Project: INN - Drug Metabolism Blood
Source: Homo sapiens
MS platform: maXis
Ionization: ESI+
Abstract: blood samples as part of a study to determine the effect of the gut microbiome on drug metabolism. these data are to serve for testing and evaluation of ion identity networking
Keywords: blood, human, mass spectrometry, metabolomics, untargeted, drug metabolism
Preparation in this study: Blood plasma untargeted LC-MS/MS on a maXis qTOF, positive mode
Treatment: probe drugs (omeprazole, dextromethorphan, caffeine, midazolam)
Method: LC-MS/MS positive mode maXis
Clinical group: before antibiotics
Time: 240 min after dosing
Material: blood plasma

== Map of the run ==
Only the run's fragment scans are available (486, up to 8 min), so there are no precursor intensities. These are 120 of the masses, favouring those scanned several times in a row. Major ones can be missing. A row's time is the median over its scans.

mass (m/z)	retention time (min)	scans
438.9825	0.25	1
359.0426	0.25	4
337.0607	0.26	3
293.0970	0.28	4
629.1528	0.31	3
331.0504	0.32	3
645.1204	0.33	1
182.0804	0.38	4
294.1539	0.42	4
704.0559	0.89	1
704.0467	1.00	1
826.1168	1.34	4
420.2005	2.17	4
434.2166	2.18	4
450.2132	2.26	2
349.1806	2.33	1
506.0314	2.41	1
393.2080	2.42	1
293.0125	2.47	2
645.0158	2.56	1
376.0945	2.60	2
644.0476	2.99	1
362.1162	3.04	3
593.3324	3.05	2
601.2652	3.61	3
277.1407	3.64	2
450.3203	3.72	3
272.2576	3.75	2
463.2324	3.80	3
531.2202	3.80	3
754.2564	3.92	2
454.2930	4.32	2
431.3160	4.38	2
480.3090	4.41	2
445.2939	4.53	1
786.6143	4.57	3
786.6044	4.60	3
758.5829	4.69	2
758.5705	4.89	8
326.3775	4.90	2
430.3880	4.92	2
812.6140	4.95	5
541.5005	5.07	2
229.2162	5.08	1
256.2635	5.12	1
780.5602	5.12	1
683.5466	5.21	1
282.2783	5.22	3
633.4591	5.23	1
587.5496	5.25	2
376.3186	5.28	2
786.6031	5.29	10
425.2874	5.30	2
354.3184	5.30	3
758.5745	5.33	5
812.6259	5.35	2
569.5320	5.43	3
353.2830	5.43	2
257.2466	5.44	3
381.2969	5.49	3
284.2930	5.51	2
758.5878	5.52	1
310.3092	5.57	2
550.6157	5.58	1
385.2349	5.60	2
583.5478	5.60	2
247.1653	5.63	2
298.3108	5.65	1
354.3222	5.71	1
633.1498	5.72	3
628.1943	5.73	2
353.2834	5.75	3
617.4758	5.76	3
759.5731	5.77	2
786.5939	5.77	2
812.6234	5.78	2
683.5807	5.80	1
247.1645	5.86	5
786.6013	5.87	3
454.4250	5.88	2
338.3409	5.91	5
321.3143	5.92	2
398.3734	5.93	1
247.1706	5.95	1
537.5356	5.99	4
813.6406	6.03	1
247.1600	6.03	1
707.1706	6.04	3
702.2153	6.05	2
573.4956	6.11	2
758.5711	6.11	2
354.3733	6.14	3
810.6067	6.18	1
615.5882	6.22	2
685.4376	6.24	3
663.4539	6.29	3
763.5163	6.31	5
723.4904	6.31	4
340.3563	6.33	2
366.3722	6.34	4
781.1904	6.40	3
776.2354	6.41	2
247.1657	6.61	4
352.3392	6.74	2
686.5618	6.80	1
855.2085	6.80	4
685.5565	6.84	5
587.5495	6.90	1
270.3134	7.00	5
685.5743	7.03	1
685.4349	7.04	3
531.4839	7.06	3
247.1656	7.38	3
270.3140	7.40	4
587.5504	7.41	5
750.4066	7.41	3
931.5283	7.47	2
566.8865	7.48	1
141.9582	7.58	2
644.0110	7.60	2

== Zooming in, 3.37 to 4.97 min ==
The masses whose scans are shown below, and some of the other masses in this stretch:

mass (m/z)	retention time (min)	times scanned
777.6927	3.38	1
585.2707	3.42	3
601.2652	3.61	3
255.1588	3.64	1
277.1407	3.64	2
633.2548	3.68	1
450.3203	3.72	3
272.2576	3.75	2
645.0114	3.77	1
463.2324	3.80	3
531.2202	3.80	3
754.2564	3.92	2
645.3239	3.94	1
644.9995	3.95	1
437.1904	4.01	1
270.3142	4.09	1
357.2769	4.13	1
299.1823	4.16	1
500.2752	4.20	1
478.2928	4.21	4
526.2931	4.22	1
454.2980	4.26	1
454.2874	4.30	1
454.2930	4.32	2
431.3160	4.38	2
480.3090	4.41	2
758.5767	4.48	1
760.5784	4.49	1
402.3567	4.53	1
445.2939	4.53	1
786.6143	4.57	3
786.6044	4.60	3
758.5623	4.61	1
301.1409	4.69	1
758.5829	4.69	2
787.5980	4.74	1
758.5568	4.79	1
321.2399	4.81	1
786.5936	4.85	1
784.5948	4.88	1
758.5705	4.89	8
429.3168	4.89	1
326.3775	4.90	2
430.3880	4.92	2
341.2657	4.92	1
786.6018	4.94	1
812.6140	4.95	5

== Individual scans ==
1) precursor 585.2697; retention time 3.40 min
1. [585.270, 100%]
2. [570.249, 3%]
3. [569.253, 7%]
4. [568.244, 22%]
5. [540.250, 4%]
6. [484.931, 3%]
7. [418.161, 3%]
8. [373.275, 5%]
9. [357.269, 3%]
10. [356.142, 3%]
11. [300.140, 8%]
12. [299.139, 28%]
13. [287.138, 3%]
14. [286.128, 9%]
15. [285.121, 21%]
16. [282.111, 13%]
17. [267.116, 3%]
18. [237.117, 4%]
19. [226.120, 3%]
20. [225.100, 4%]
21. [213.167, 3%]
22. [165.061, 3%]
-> Best ion formula, uncertain: C33H37N4O6+.
Chance of each structure for C33H36N4O6 [M+H]+:
C=CC1=C(C)C(=O)NC1=Cc1[nH]c(Cc2[nH]c(C=C3NC(=O)C(C)=C3C=C)c(C)c2CCC(=O)O)c(CCC(=O)O)c1C (8%)
C=Cc1c(Cc2[nH]c(C=C3NC(=O)C(C)=C3CCC(=O)O)c(C)c2C=C)[nH]c(C=C2NC(=O)C(C)=C2CCC(=O)O)c1C (4%)
C=Cc1c(O)[nH]c(=Cc2[nH]c(Cc3[nH]c(C=c4[nH]c(O)c(C=C)c4=C)c(C)c3CCC(=O)O)c(CCC(=O)O)c2C)c1=C (4%)
other (84%)
Peaks:
m/z 585.270 C33H37N4O6+ precursor
m/z 568.244 C33H34N3O6+ (loss of NH3)
m/z 540.250 C32H34N3O5+ (loss of CH3NO)
m/z 418.161 C25H24NO5+ (loss of C8H13N3O)
m/z 356.142 C22H18N3O2+
m/z 299.139 C17H19N2O3+
m/z 286.128 C13H20NO6+
m/z 237.117 C7H17N4O5+
m/z 226.120 C10H16N3O3+

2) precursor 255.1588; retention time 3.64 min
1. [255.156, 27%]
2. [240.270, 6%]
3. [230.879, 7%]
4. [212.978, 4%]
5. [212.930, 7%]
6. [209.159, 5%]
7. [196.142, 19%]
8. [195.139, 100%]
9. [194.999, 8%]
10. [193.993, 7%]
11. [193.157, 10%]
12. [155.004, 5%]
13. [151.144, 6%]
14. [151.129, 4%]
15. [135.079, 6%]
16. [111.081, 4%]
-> Best ion formula, uncertain: C12H24NaO4+. This scan alone may not settle the call.
Peaks:
m/z 255.156 C12H24NaO4+ precursor
m/z 195.139 C12H19O2+
m/z 193.157 C11H22NaO+ (loss of CH2O3)

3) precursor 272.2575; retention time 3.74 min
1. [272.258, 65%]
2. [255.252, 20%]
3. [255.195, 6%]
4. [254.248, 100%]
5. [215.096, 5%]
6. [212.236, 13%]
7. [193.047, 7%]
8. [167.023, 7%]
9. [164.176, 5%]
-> Ion formula C16H34NO2+; adduct and structure open. This scan alone may not settle the call.
Chance of each structure for C16H33NO2 [M+H]+:
3-dehydrohexadecasphinganine, CCCCCCCCCCCCCC(=O)C(N)CO (14%)
other (86%)
Peaks:
m/z 272.258 C16H34NO2+ precursor
m/z 254.248 C16H32NO+ (loss of H2O)
m/z 212.236 C14H30N+ (loss of C2H4O2)

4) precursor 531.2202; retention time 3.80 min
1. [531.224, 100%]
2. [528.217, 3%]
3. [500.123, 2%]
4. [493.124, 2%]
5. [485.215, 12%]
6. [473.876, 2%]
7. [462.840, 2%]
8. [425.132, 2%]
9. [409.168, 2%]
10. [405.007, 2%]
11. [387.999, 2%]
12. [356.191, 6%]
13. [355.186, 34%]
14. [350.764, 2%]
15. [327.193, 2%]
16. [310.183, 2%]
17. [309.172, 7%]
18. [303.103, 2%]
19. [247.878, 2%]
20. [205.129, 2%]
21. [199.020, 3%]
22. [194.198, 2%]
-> Best ion formula, uncertain: C26H36NaO10+.
Peaks:
m/z 531.224 C26H36NaO10+ precursor
m/z 485.215 C25H34NaO8+ (loss of CH2O2)
m/z 409.168 C24H25O6+
m/z 355.186 C20H28NaO4+ (loss of C6H8O6)
m/z 309.172 C17H25O5+
m/z 303.103 C11H20NaO8+

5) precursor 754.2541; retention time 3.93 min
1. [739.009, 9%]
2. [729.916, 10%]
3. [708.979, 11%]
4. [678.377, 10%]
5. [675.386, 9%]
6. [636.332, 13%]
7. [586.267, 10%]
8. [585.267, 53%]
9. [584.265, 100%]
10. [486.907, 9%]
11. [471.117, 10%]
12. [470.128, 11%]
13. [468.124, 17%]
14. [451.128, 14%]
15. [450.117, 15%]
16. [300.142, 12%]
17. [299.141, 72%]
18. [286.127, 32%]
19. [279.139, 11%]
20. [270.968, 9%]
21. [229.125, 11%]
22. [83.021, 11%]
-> Ranked ion formulas (unconfirmed): C34H44NO18+ 0.30. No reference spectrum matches.

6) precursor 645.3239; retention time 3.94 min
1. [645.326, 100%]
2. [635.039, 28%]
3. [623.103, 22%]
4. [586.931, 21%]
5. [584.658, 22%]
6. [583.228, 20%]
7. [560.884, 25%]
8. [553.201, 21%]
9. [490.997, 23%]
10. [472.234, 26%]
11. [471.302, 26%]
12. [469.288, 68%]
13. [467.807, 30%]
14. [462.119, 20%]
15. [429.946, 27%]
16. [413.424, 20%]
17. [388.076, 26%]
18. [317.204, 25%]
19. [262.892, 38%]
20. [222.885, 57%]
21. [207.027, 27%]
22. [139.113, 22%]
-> Best ion formula, uncertain: C33H50NaO11+. This scan alone may not settle the call.

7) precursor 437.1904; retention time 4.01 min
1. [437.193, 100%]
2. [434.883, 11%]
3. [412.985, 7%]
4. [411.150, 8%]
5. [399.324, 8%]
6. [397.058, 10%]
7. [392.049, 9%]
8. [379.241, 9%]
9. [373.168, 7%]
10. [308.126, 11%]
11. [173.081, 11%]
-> Best ion formula, uncertain: C24H30NaO6+. This ion alone may not settle the call.

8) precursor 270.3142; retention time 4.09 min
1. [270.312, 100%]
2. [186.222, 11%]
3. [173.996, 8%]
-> Ion formula C18H40N+; adduct and structure open. This scan alone may not settle the call.
Peaks:
m/z 270.312 C18H40N+ precursor
m/z 186.222 C12H28N+ (loss of C6H12)

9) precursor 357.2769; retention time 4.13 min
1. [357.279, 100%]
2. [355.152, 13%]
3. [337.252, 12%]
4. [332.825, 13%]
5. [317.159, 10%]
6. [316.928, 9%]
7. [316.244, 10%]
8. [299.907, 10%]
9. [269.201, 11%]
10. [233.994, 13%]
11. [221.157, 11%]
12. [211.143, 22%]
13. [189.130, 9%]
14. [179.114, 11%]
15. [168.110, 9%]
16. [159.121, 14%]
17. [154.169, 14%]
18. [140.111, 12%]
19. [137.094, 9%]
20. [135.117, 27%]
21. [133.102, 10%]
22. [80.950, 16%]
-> Best ion formula, uncertain: C24H37O2+. This scan alone may not settle the call. Some main peaks are unassigned, so the spectrum may be mixed.

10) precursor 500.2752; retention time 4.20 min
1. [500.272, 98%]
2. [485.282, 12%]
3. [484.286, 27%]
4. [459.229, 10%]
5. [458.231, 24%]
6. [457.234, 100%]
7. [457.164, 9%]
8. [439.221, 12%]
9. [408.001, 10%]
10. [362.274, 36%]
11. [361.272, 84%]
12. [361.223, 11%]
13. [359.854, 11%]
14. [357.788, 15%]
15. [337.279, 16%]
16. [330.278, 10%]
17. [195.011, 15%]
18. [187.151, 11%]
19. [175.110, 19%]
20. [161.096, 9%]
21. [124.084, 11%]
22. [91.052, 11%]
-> Tentatively the lipid LPE 18:2 (C23H44NO7P, [M+Na]+). This scan alone may not settle the call.
Peaks:
m/z 500.272 C23H44NNaO7P+ precursor
m/z 458.231 C20H38NNaO7P+ (loss of C3H6)
m/z 457.234 C21H39NaO7P+ (loss of C2H5N)
m/z 439.221 C21H37NaO6P+ (loss of C2H7NO)
m/z 361.272 C21H38NaO3+ (loss of C2H6NO4P)
m/z 161.096 C11H13O+

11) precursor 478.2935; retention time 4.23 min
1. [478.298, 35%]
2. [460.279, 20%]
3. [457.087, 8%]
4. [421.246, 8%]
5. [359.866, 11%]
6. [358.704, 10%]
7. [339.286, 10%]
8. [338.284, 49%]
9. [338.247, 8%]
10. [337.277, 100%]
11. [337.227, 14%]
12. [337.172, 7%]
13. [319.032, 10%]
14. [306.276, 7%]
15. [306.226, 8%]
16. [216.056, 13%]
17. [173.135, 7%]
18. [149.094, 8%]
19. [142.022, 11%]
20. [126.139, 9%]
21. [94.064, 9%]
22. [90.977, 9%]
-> Comes out with scan 10, and together they fit one molecule, C23H44NO7P, as [M+Na]+ there and [M+H]+ here. Level 3: LPE 18:2 | C23H44NO7P | [M+H]+.
Peaks:
m/z 478.298 C23H45NO7P+ precursor
m/z 460.279 C23H43NO6P+ (loss of H2O)
m/z 338.284 C17H41NO3P+ (loss of C6H4O4)
m/z 338.247 C16H37NO4P+ (loss of C7H8O3)
m/z 337.277 C21H37O3+ (loss of C2H8NO4P)
m/z 149.094 C10H13O+
m/z 94.064 C6H8N+

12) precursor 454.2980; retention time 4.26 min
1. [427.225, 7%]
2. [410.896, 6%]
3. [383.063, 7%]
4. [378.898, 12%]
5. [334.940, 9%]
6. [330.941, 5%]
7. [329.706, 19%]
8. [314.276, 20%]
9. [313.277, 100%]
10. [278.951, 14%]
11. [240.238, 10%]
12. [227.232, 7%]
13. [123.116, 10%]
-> Ion formula C21H45NO7P+; adduct and structure open. Likely class: Glycerophospholipids. This scan alone may not settle the call.
Peaks:
m/z 313.277 C19H37O3+ (loss of C2H8NO4P)
m/z 123.116 C9H15+

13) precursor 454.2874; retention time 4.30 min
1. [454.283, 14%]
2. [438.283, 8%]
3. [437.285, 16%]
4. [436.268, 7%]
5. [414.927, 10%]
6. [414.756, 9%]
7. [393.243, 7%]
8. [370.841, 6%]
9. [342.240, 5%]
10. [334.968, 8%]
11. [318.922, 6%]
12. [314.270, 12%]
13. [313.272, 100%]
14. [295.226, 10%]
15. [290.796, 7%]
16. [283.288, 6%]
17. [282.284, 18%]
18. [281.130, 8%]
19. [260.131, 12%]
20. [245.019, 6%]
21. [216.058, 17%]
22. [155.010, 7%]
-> Tentatively the lipid LPE 16:0 (C21H44NO7P, [M+H]+). This scan alone may not settle the call.
Peaks:
m/z 393.243 C19H38O6P+ (loss of C2H7NO)
m/z 342.240 C15H37NO5P+ (loss of C6H8O2)
m/z 314.270 C18H36NO3+ (loss of C3H9O4P)
m/z 313.272 C19H37O3+ (loss of C2H8NO4P)
m/z 295.226 C18H31O3+
m/z 155.010 C3H8O5P+

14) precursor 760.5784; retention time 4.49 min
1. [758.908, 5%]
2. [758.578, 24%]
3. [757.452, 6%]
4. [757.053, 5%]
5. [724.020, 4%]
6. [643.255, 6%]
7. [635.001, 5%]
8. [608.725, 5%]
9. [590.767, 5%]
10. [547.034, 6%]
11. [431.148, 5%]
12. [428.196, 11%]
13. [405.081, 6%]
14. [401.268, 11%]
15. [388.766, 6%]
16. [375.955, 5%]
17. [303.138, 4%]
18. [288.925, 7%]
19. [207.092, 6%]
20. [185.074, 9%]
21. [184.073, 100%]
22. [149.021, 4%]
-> Tentatively the lipid PC 34:1 (C42H82NO8P, [M+H]+). This scan alone may not settle the call.
Peaks:
m/z 184.073 C5H15NO4P+

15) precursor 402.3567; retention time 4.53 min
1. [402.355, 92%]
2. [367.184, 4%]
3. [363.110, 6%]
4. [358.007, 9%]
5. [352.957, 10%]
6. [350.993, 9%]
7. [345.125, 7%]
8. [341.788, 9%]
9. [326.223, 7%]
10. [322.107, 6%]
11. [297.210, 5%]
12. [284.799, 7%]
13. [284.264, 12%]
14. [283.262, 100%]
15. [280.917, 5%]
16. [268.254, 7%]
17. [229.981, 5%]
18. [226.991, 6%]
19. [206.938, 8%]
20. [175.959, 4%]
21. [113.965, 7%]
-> [M]+ of C23H48NO4; a weak lead is 2-hexadecanoyloxyethyl-bis(2-hydroxyethyl)-methylazanium, CCCCCCCCCCCCCCCC(=O)OCC[N+](C)(CCO)CCO or something close to it. This scan alone may not settle the call.
Peaks:
m/z 402.355 C23H48NO4+ precursor
m/z 283.262 C18H35O2+ (loss of C5H13NO2)

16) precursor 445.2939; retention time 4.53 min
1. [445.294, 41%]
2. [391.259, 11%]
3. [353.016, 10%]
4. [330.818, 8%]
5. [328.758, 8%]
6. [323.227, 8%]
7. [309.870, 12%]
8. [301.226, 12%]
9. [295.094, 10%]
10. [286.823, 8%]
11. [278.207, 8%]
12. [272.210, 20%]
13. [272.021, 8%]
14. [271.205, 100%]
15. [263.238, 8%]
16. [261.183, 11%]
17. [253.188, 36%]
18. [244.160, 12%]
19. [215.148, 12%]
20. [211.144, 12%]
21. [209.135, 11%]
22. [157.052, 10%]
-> Best ion formula, uncertain: C27H41O5+. This scan alone may not settle the call.

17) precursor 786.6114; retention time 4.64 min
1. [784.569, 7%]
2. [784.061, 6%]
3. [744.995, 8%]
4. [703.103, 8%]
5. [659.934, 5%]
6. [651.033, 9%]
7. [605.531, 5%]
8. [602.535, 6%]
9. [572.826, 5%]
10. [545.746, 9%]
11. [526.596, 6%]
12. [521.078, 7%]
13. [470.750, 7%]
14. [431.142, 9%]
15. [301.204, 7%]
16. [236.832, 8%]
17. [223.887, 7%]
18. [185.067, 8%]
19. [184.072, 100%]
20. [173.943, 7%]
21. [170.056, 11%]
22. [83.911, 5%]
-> Best ion formula, uncertain: C44H85NO8P+. This scan alone may not settle the call.
Peaks:
m/z 184.072 C5H15NO4P+
m/z 170.056 C4H13NO4P+

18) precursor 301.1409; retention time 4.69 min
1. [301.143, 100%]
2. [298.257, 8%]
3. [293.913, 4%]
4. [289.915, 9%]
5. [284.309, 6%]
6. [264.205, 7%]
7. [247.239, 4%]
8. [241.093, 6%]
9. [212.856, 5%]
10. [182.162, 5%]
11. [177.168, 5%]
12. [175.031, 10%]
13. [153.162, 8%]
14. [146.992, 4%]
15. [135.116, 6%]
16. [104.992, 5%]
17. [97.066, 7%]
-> Best ion formula, uncertain: C16H22NaO4+. This scan alone may not settle the call.

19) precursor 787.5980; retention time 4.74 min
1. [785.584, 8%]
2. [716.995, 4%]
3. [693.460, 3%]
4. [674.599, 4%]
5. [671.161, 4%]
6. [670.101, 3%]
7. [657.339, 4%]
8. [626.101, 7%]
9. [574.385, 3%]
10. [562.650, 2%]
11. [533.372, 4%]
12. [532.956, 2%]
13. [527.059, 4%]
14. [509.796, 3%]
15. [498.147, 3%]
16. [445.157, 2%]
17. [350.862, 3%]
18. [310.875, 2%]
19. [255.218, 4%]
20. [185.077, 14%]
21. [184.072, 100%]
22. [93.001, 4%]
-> Best ion formula, uncertain: C43H84N2O8P+.
Peaks:
m/z 184.072 C5H15NO4P+

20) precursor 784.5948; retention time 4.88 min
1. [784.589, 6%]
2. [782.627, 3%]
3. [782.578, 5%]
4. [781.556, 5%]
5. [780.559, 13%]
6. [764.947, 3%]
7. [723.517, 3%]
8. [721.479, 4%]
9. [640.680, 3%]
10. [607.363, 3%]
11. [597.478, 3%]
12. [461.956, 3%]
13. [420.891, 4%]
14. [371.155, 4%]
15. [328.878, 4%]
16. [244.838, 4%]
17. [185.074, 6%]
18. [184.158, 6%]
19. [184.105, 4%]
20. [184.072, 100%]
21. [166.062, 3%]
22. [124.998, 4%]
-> Tentatively the lipid PC 36:3 (C44H82NO8P, [M+H]+). This scan alone may not settle the call.
Peaks:
m/z 784.589 C44H83NO8P+ precursor
m/z 184.072 C5H15NO4P+

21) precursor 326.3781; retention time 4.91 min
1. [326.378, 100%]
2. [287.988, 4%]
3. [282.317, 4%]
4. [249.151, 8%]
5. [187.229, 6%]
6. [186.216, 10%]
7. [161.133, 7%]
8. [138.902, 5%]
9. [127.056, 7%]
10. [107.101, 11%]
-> Best ion formula, uncertain: C22H48N+. This scan alone may not settle the call.

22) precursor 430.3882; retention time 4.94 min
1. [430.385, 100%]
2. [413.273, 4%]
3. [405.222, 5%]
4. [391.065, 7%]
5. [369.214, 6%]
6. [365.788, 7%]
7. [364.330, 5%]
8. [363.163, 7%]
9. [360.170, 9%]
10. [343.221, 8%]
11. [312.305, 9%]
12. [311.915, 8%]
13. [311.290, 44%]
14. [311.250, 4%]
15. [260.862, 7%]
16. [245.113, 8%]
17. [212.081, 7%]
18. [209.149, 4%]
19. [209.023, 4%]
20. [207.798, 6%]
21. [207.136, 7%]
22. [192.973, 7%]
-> Ion formula C25H52NO4+; adduct and structure open. This scan alone may not settle the call.

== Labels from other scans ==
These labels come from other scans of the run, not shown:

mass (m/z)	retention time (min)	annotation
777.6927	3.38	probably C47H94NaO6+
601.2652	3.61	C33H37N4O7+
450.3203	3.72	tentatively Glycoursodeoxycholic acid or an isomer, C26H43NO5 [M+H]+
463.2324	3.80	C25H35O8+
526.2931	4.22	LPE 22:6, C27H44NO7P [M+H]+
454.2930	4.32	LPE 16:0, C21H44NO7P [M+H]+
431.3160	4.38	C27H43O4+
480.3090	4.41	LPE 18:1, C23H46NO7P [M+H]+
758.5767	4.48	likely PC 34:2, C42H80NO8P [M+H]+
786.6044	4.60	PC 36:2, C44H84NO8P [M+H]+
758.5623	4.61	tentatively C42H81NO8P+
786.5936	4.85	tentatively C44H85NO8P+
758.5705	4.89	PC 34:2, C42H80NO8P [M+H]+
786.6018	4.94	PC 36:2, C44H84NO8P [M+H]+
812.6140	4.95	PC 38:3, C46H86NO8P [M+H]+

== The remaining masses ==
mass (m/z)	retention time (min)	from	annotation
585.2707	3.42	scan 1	tentatively C33H37N4O6+
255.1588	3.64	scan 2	tentatively C12H24NaO4+
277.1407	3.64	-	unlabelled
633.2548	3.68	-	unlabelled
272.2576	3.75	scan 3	probably C16H34NO2+
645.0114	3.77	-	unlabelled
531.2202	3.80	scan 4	tentatively C26H36NaO10+
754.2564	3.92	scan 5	unlabelled
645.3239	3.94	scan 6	tentatively C33H50NaO11+
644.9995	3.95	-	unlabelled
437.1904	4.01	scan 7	tentatively C24H30NaO6+
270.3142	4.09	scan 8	probably C18H40N+
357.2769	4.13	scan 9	tentatively C24H37O2+ (the spectrum may be mixed)
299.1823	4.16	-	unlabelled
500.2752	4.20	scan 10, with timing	probably [M+Na]+ of the molecule that gives 478.2928 (LPE 18:2)
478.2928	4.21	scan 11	LPE 18:2, C23H44NO7P [M+H]+
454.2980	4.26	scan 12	probably C21H45NO7P+
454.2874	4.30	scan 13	tentatively LPE 16:0, C21H44NO7P [M+H]+
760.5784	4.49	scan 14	tentatively PC 34:1, C42H82NO8P [M+H]+
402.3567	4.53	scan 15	tentatively 2-hexadecanoyloxyethyl-bis(2-hydroxyethyl)-methylazanium or an isomer, C23H48NO4 [M]+, usually a lab contaminant
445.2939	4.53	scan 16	tentatively C27H41O5+
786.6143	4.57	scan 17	tentatively C44H85NO8P+
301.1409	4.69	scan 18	tentatively C16H22NaO4+
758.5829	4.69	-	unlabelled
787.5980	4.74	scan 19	tentatively C43H84N2O8P+
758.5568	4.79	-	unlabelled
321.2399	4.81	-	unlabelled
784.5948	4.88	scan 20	tentatively PC 36:3, C44H82NO8P [M+H]+
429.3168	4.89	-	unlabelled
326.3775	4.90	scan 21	tentatively C22H48N+
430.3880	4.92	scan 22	probably C25H52NO4+
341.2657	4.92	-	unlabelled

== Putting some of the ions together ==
- At 4.21 min, 2 masses probably come from one molecule, LPE 18:2 (C23H44NO7P): 478.2928 [M+H]+ and 500.2752 [M+Na]+.